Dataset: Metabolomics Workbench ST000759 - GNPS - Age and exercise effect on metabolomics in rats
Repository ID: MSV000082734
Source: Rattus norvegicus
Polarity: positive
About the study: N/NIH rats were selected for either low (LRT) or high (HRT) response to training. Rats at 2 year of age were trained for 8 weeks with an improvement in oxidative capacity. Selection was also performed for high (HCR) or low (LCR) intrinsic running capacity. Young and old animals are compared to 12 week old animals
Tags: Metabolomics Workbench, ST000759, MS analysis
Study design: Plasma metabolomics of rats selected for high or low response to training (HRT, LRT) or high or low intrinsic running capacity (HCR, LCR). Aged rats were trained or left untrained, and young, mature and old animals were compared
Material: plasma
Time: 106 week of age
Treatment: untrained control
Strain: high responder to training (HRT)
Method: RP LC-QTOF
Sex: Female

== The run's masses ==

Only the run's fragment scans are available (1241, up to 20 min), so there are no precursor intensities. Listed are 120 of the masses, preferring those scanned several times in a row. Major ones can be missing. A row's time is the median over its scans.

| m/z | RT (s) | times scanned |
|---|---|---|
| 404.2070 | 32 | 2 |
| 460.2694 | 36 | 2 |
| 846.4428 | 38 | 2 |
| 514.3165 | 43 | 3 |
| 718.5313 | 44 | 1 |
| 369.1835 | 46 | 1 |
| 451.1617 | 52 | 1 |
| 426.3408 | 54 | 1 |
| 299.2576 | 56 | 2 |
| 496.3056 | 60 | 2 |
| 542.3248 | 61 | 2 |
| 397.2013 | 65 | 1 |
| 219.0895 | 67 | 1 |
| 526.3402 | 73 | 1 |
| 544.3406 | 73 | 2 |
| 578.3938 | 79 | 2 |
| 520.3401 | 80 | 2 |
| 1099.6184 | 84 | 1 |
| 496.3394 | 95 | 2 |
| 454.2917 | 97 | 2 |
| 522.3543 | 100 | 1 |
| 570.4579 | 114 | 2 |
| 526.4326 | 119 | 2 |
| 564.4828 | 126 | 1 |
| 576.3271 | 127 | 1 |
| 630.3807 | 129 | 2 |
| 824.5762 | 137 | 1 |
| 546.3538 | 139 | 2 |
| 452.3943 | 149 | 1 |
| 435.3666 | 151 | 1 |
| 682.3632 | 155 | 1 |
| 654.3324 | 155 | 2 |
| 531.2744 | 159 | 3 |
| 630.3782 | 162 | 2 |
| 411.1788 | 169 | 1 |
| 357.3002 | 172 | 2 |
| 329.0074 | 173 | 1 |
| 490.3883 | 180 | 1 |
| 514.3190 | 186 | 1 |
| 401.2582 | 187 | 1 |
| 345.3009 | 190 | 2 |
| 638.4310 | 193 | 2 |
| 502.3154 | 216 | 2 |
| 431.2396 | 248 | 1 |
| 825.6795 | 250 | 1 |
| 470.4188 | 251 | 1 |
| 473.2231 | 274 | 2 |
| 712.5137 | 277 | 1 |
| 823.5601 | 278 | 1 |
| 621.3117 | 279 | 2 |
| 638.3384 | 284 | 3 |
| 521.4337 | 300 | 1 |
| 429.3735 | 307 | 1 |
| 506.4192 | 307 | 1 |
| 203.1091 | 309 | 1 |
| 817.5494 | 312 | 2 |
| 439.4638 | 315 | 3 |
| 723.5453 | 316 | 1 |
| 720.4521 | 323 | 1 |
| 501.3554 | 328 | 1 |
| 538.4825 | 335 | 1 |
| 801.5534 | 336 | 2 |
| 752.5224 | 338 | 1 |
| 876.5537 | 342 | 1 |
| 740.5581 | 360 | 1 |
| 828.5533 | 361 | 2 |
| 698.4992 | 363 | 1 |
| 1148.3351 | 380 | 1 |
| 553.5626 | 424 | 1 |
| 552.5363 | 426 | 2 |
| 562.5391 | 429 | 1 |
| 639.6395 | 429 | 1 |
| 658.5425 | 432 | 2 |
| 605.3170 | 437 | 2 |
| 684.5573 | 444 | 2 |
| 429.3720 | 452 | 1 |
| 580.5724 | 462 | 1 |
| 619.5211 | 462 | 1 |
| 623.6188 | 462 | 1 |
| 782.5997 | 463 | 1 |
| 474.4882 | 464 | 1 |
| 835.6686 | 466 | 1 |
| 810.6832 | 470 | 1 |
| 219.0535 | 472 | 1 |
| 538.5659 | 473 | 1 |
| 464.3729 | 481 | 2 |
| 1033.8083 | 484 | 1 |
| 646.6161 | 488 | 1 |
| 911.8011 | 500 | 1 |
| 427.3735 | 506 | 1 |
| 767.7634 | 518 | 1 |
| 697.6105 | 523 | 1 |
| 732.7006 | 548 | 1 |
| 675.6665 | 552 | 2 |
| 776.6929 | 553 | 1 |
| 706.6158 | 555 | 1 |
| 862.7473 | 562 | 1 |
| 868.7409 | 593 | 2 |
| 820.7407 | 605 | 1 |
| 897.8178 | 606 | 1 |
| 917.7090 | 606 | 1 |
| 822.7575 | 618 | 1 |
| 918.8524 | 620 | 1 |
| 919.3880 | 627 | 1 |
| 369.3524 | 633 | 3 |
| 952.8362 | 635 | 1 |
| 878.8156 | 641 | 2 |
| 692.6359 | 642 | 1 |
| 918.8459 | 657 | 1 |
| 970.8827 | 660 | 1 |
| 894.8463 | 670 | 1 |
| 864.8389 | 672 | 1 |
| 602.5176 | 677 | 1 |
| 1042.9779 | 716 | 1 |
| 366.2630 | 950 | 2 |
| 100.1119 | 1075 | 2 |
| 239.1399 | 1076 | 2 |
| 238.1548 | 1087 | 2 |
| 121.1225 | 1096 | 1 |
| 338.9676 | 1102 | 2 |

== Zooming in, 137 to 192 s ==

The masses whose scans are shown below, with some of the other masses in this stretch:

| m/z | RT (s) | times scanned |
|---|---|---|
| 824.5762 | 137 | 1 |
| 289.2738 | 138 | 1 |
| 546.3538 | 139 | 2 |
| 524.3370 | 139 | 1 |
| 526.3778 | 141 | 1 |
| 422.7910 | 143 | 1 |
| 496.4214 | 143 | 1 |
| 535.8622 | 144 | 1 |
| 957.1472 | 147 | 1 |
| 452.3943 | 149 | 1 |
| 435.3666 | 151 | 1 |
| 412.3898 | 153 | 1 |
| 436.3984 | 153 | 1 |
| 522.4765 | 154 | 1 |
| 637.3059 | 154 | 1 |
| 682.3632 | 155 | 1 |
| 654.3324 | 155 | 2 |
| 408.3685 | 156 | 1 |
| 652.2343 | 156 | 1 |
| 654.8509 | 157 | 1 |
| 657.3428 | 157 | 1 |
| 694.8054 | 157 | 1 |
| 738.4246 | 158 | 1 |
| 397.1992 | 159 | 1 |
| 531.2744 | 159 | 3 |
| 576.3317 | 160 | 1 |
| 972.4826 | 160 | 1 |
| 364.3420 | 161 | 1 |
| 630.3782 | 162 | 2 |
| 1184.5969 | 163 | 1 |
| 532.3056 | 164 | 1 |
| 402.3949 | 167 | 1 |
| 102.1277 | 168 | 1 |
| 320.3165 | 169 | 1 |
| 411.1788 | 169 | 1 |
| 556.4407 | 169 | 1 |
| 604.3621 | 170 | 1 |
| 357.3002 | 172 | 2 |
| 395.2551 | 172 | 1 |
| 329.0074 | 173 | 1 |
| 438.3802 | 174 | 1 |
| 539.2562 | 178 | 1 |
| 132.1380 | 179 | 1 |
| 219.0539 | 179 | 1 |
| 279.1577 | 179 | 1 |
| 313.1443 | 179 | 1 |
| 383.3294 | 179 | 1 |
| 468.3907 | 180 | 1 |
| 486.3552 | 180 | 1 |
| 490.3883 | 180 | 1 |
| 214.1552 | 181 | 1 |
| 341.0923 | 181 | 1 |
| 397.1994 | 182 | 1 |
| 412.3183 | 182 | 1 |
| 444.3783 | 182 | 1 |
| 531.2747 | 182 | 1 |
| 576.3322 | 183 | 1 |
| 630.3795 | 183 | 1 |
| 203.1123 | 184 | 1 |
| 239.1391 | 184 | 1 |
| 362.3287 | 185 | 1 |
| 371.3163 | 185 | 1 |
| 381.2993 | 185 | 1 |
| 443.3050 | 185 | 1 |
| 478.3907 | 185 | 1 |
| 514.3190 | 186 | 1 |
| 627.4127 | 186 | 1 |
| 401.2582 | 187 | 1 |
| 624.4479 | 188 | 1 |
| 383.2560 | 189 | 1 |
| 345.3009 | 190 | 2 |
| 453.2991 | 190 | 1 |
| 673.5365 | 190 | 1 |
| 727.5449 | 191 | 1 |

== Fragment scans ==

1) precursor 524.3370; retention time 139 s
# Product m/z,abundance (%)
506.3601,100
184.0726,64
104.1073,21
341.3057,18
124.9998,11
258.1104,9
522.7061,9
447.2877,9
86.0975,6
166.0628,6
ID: C25H51NO8P+; most likely C25H50NO8P as [M+H]+. No structure assigned. (p = 0.74).
Fragment ions:
86.0975 C5H12N+
104.1073 C5H14NO+
124.9998 C2H6O4P+
166.0628 C5H13NO3P+
184.0726 C5H15NO4P+
258.1104 C8H21NO6P+
341.3057 C21H41O3+ (C4H10NO5P lost)
447.2877 C23H44O6P+ (C2H7NO2 lost)

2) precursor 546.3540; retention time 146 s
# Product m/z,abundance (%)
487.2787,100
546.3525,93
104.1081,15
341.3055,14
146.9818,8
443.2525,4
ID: LPC 18:0, C26H54NO7P, [M+Na]+ (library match).
Fragment ions:
104.1081 C5H14NO+
146.9818 C2H5NaO4P+
341.3055 C21H41O3+
443.2525 C21H41NaO6P+ (C5H13NO lost)
487.2787 C23H45NaO7P+ (C3H9N lost)
546.3525 precursor

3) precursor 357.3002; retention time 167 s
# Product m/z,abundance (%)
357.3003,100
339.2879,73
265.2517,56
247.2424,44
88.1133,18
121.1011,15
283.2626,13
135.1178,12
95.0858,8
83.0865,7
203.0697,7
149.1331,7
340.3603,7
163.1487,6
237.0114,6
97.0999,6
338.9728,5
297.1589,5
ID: Lipid MG 18:1 (C21H40O4, [M+H]+); chains and positions are not fixed. (p = 0.94).
Fragment ions:
83.0865 C6H11+
95.0858 C7H11+
121.1011 C9H13+
135.1178 C10H15+
149.1331 C11H17+
163.1487 C12H19+
247.2424 C18H31+
265.2517 C18H33O+ (C3H8O3 lost)
283.2626 C18H35O2+ (C3H6O2 lost)
339.2879 C21H39O3+ (H2O lost)
357.3003 precursor

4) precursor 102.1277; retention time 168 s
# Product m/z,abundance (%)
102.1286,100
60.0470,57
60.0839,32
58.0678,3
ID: Ion formula probably C6H16N+.

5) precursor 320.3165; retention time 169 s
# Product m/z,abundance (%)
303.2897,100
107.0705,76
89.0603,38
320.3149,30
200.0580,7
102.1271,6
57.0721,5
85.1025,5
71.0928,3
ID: [M+NH4]+ of C18H38O3; a weak lead is 2-(2-tetradecoxyethoxy)ethanol, CCCCCCCCCCCCCCOCCOCCO or something close to it. (p = 0.62).
Fragment ions:
107.0705 C4H11O3+
303.2897 C18H39O3+ (NH3 lost)
320.3149 precursor

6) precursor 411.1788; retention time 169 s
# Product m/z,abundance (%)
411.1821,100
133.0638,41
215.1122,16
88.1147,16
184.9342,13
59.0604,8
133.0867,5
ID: Low-mass fragments fit 133.0867 C6H13O3+, 59.0604 C2H7N2+.

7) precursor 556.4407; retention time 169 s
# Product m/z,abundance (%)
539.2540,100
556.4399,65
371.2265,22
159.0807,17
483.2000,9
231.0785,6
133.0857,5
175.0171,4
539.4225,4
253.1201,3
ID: Ion formula probably C28H62NO9+.

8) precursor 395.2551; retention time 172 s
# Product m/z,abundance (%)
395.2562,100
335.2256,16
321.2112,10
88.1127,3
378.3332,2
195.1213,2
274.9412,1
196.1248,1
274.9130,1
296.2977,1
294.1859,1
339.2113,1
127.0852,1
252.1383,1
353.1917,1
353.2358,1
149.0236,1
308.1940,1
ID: Elutes with scan 3, and the two masses fit one molecule, C21H40O4, as [M+H]+ there and [M+K]+ here. Without that clue: Ion formula probably C24H36NaO3+. This scan alone may not settle the call.

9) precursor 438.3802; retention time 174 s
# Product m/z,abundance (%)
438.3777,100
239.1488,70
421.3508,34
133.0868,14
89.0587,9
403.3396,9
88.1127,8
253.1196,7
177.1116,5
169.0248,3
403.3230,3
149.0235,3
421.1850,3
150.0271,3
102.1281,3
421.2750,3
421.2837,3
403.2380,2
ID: C23H52NO6+; most likely C23H48O6 as [M+NH4]+. No structure assigned. (p = 0.74).
Fragment ions:
239.1488 C10H23O6+ (C13H29N lost)
403.3396 C23H47O5+ (H2O + NH3 lost)
421.3508 C23H49O6+ (NH3 lost)
438.3777 precursor
Candidates for C23H48O6 [M+NH4]+, with the chance of each:
11% 2-[2-[2-[2-(2-tridecoxyethoxy)ethoxy]ethoxy]ethoxy]ethanol, CCCCCCCCCCCCCOCCOCCOCCOCCOCCO
6% CCCCCCCCCCCC(C)OCCOCCOCCOCCOCCO (in silico)
83% not listed

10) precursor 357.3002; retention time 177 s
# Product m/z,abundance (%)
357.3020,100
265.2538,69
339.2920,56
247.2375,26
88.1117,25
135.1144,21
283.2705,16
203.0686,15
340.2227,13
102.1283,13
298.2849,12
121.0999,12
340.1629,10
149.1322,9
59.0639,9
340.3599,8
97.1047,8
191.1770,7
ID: C21H41O4+; most likely C21H40O4 as [M+H]+. No structure assigned.

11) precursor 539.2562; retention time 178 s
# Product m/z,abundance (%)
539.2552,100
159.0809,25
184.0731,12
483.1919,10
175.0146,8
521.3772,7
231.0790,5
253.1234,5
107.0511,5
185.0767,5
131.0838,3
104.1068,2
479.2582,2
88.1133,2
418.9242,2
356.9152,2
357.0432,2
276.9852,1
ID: Mass differences fit C4H8 to 483.1919. Low-mass fragments fit 104.1068 C5H14NO+.

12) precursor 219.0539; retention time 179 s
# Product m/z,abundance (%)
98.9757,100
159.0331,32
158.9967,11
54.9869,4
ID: Reads as metal adduct ion. (p = 0.60)

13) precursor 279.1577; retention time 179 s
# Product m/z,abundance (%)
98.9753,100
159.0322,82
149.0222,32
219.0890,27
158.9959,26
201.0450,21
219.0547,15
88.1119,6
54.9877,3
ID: Probably not a sample metabolite as such: calcium adduct ion, CaC10H27N2O4+. (p = 0.73)

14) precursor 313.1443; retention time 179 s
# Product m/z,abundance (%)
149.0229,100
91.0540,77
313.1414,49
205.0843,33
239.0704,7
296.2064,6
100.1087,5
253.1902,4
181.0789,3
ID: Likely Benzyl butyl phthalate, CCCCOC(=O)c1ccccc1C(=O)OCc1ccccc1 or a close isomer (C19H20O4, [M+H]+). (p = 0.81).
Fragment ions:
91.0540 C7H7+
149.0229 C8H5O3+ (C11H16O lost)
239.0704 C15H11O3+ (C4H10O lost)
313.1414 precursor
Candidates for C19H20O4 [M+H]+, with the chance of each:
45% Benzyl butyl phthalate, CCCCOC(=O)c1ccccc1C(=O)OCc1ccccc1
55% not listed

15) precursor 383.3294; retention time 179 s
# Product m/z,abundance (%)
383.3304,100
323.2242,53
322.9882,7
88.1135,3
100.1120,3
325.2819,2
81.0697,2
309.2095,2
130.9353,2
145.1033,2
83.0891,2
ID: Ion formula probably C27H43O+. This spectrum alone may not be enough to confirm it.

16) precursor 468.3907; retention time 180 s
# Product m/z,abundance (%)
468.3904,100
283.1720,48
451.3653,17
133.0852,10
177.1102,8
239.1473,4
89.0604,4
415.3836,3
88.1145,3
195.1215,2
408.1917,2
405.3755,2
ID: Ion formula probably C24H54NO7+. This scan alone may not settle the call.

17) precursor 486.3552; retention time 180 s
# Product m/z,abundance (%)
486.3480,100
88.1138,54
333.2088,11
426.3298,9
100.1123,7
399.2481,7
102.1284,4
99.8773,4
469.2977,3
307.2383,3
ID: Low-mass fragments fit 102.1284 C6H16N+, 100.1123 C6H14N+.

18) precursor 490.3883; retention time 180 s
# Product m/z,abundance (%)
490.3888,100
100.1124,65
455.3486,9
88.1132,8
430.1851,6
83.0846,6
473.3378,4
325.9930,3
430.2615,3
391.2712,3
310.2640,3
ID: C30H52NO4+; most likely C30H51NO4 as [M+H]+. No structure assigned. (p = 0.83).
Fragment ions:
83.0846 C6H11+
88.1132 C5H14N+
100.1124 C6H14N+
490.3888 precursor

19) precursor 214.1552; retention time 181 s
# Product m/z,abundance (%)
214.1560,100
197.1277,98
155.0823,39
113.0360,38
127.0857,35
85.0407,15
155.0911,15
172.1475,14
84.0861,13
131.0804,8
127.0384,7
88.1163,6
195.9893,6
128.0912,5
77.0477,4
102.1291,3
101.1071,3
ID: Ion formula probably C10H20N3O2+. (p = 0.74).
Fragment ions:
85.0407 C3H5N2O+ (C7H15NO lost)
127.0857 C6H11N2O+ (C4H9NO lost)
155.0823 C7H11N2O2+ (C3H9N lost)
197.1277 C10H17N2O2+ (NH3 lost)
214.1560 precursor

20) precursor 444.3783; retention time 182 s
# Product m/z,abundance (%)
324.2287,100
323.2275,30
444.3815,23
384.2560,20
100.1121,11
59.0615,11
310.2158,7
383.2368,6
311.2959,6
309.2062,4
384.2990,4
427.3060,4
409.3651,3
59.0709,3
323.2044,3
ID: Low-mass fragments fit 100.1121 C6H14N+, 59.0615 C2H7N2+.

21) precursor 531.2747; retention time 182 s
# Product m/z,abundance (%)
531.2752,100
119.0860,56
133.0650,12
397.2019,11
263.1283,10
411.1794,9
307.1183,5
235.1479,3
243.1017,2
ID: Ion formula probably C33H39O6+. Another ion of the same compound would help confirm this. (p = 0.75).
Fragment ions:
119.0860 C9H11+
133.0650 C9H9O+
235.1479 C18H19+
243.1017 C15H15O3+
263.1283 C15H19O4+
307.1183 C16H19O6+
397.2019 C24H29O5+ (C9H10O lost)
411.1794 C24H27O6+ (C9H12 lost)
531.2752 precursor

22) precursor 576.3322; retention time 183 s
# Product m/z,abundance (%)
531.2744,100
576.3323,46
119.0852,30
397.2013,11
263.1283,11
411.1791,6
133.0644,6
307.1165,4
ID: Mass differences fit C2H7N to 531.2744. Low-mass fragments fit 119.0852 C9H11+. Ranked ion formulas (unconfirmed): C35H46NO6+, score 0.20; C28H51NO9P+, score 0.18.

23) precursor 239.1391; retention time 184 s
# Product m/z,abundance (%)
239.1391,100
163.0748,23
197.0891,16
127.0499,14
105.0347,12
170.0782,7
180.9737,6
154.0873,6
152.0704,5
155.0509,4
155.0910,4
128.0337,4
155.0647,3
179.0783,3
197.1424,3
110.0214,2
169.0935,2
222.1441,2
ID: Low-mass fragments fit 154.0873 C8H12NO2+, 128.0337 C5H6NO3+, 127.0499 C5H7N2O2+.

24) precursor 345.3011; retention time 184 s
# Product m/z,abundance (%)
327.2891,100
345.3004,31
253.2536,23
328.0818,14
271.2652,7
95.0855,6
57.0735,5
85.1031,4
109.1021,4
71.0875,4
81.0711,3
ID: Tentatively the lipid MG 17:0 (C20H40O4, [M+H]+). (p = 0.62).
Fragment ions:
95.0855 C7H11+
109.1021 C8H13+
253.2536 C17H33O+ (C3H8O3 lost)
271.2652 C17H35O2+ (C3H6O2 lost)
327.2891 C20H39O3+ (H2O lost)
345.3004 precursor

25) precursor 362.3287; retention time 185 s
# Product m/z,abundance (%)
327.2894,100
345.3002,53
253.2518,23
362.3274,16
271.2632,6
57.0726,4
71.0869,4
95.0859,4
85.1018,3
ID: Comes out with scan 24, and together they fit one molecule, C20H40O4, as [M+H]+ there and [M+NH4]+ here. Probably MG 17:0, C20H40O4, as [M+NH4]+. (p = 0.83).
Fragment ions:
95.0859 C7H11+
253.2518 C17H33O+
271.2632 C17H35O2+ (C3H9NO2 lost)
327.2894 C20H39O3+ (H2O + NH3 lost)
345.3002 C20H41O4+ (NH3 lost)
362.3274 precursor

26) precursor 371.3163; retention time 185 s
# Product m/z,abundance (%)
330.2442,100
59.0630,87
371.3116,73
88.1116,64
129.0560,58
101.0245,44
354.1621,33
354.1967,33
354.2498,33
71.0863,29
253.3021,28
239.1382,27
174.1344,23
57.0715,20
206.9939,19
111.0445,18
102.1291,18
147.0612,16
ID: Low-mass fragments fit 111.0445 C6H7O2+, 88.1116 C5H14N+, 71.0863 C5H11+.

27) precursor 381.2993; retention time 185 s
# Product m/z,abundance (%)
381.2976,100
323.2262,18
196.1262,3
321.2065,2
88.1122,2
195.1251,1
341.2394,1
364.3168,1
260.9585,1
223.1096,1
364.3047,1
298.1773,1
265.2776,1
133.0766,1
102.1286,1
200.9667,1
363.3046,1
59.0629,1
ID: The ion is C21H42NaO4+. Another ion of the same compound would help confirm this.

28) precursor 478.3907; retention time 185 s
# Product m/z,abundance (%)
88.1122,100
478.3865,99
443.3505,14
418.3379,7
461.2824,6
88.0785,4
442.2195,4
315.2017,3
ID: The ion is C29H52NO4+. (p = 0.93). Class: Steroids and steroid derivatives. This scan alone may not settle the call.
Fragment ions:
88.1122 C5H14N+
443.3505 C29H47O3+ (H2O + NH3 lost)
478.3865 precursor

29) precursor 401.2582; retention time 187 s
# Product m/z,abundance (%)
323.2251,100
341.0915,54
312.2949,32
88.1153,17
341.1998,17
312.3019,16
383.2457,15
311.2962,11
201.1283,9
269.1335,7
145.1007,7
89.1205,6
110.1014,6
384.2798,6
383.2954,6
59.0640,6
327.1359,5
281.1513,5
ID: Mass differences fit H2O to 383.2457. Low-mass fragments fit 145.1007 C11H13+.

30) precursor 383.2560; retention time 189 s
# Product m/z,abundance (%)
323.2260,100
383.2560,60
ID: Comes out with scan 25, and the two masses fit one molecule, C20H40O4, as [M+NH4]+ there and [M+K]+ here. So this ion is probably C20H40KO4+.

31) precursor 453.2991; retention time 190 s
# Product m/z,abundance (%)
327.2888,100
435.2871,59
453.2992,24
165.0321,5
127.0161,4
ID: C22H46O7P+; most likely C22H45O7P as [M+H]+. No structure assigned. (p = 0.84).
Fragment ions:
165.0321 C5H10O4P+
327.2888 C20H39O3+ (C2H7O4P lost)
435.2871 C22H44O6P+ (H2O lost)
453.2992 precursor
Candidates for C22H45O7P [M+H]+, with the chance of each:
15% CCCCCCCCCCCCCCCCC(=O)OCC(O)COP(=O)(OC)OC (in silico)
85% not listed

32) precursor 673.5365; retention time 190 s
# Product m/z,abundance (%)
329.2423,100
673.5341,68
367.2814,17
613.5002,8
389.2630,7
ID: Ranked ion formulas (unconfirmed): C37H73N2O8+, score 0.16.

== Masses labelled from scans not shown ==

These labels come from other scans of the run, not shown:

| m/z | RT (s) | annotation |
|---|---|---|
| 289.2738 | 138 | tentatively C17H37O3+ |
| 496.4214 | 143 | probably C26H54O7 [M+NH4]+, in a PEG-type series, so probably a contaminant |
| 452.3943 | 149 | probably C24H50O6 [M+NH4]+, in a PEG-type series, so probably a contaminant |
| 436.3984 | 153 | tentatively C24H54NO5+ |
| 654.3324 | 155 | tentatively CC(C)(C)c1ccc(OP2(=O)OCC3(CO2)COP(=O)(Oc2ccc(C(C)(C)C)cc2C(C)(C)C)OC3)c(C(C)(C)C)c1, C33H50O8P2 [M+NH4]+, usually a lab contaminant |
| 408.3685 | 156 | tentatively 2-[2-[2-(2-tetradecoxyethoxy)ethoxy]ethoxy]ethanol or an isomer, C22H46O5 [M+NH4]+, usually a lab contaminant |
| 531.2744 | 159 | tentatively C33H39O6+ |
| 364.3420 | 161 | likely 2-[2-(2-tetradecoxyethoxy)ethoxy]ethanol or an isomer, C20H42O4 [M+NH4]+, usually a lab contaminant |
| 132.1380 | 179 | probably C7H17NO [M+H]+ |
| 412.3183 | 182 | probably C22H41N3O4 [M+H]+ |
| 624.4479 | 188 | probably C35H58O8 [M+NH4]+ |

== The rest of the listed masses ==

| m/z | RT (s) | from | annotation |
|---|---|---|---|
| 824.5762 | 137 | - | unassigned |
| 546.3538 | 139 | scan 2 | putatively LPC 18:0, C26H54NO7P [M+Na]+ |
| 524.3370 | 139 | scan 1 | probably C25H50NO8P [M+H]+ |
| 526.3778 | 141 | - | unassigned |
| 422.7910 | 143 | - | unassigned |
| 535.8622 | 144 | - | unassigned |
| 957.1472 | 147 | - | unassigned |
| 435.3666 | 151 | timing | probably [M+H]+ of the molecule that gives 452.3943 (C24H50O6), in a PEG-type series, so probably a contaminant |
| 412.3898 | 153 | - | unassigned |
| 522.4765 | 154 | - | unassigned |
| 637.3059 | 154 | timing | probably [M+H]+ of the molecule that gives 654.3324 (C33H50O8P2), usually a lab contaminant |
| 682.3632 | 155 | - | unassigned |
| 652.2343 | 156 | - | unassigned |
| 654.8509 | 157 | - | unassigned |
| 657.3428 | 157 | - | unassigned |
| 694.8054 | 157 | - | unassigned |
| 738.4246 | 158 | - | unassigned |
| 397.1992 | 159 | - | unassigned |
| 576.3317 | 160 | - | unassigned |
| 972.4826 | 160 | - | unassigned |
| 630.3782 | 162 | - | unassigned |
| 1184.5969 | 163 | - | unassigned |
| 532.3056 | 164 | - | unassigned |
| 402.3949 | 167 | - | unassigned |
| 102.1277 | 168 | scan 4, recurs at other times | tentatively C6H16N+ (perhaps background, or a peak's tail) |
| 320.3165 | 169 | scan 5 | tentatively 2-(2-tetradecoxyethoxy)ethanol or an isomer, C18H38O3 [M+NH4]+, usually a lab contaminant |
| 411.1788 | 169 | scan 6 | unassigned |
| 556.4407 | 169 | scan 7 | tentatively C28H62NO9+ |
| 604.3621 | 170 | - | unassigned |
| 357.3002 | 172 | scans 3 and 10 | MG 18:1, C21H40O4 [M+H]+ |
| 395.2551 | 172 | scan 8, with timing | tentatively C24H36NaO3+, though it may just be [M+K]+ of the molecule that gives 357.3002 (MG 18:1) |
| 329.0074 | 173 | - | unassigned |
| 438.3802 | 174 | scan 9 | probably C23H48O6 [M+NH4]+ |
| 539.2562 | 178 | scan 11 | unassigned |
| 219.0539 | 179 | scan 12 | probably a metal adduct ion |
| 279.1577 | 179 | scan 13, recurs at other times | probably a calcium adduct ion (perhaps background, or a peak's tail) |
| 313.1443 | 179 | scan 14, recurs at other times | likely Benzyl butyl phthalate or an isomer, C19H20O4 [M+H]+, usually a lab contaminant (perhaps background, or a peak's tail) |
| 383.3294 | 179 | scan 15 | tentatively C27H43O+ |
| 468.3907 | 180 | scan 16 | tentatively C24H54NO7+ |
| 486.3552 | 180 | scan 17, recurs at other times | unassigned (perhaps background, or a peak's tail) |
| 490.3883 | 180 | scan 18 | probably C30H51NO4 [M+H]+ |
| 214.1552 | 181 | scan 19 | tentatively C10H20N3O2+ |
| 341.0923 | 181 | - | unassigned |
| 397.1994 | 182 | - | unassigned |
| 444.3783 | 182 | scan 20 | unassigned |
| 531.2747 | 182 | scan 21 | tentatively C33H39O6+ |
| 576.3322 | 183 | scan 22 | unassigned |
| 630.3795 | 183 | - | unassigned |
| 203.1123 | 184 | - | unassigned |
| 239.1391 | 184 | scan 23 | unassigned |
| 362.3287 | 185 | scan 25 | likely MG 17:0, C20H40O4 [M+NH4]+ |
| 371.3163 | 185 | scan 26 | unassigned |
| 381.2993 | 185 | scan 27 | probably C21H42NaO4+ |
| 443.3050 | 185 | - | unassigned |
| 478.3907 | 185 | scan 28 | probably C29H52NO4+ |
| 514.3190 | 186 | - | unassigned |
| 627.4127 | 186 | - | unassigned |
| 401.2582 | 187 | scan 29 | unassigned |
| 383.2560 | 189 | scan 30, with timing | probably [M+K]+ of the molecule that gives 362.3287 (likely MG 17:0) |
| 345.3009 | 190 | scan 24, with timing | probably [M+H]+ of the molecule that gives 362.3287 (likely MG 17:0) |
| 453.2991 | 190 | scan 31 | probably C22H45O7P [M+H]+ |
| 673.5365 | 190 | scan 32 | unassigned |
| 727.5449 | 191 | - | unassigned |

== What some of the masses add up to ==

- At 149 s, 2 masses probably come from one molecule, C24H50O6, in a PEG-type series, so probably a contaminant: 452.3943 [M+NH4]+ and 435.3666 [M+H]+.
- At 155 s, 2 masses probably come from one molecule, tentatively CC(C)(C)c1ccc(OP2(=O)OCC3(CO2)COP(=O)(Oc2ccc(C(C)(C)C)cc2C(C)(C)C)OC3)c(C(C)(C)C)c1 (C33H50O8P2), usually a lab contaminant: 654.3324 [M+NH4]+ and 637.3059 [M+H]+.
- At 185 s, 3 masses probably come from one molecule, likely MG 17:0 (C20H40O4): 362.3287 [M+NH4]+, 345.3009 [M+H]+ and 383.2560 [M+K]+.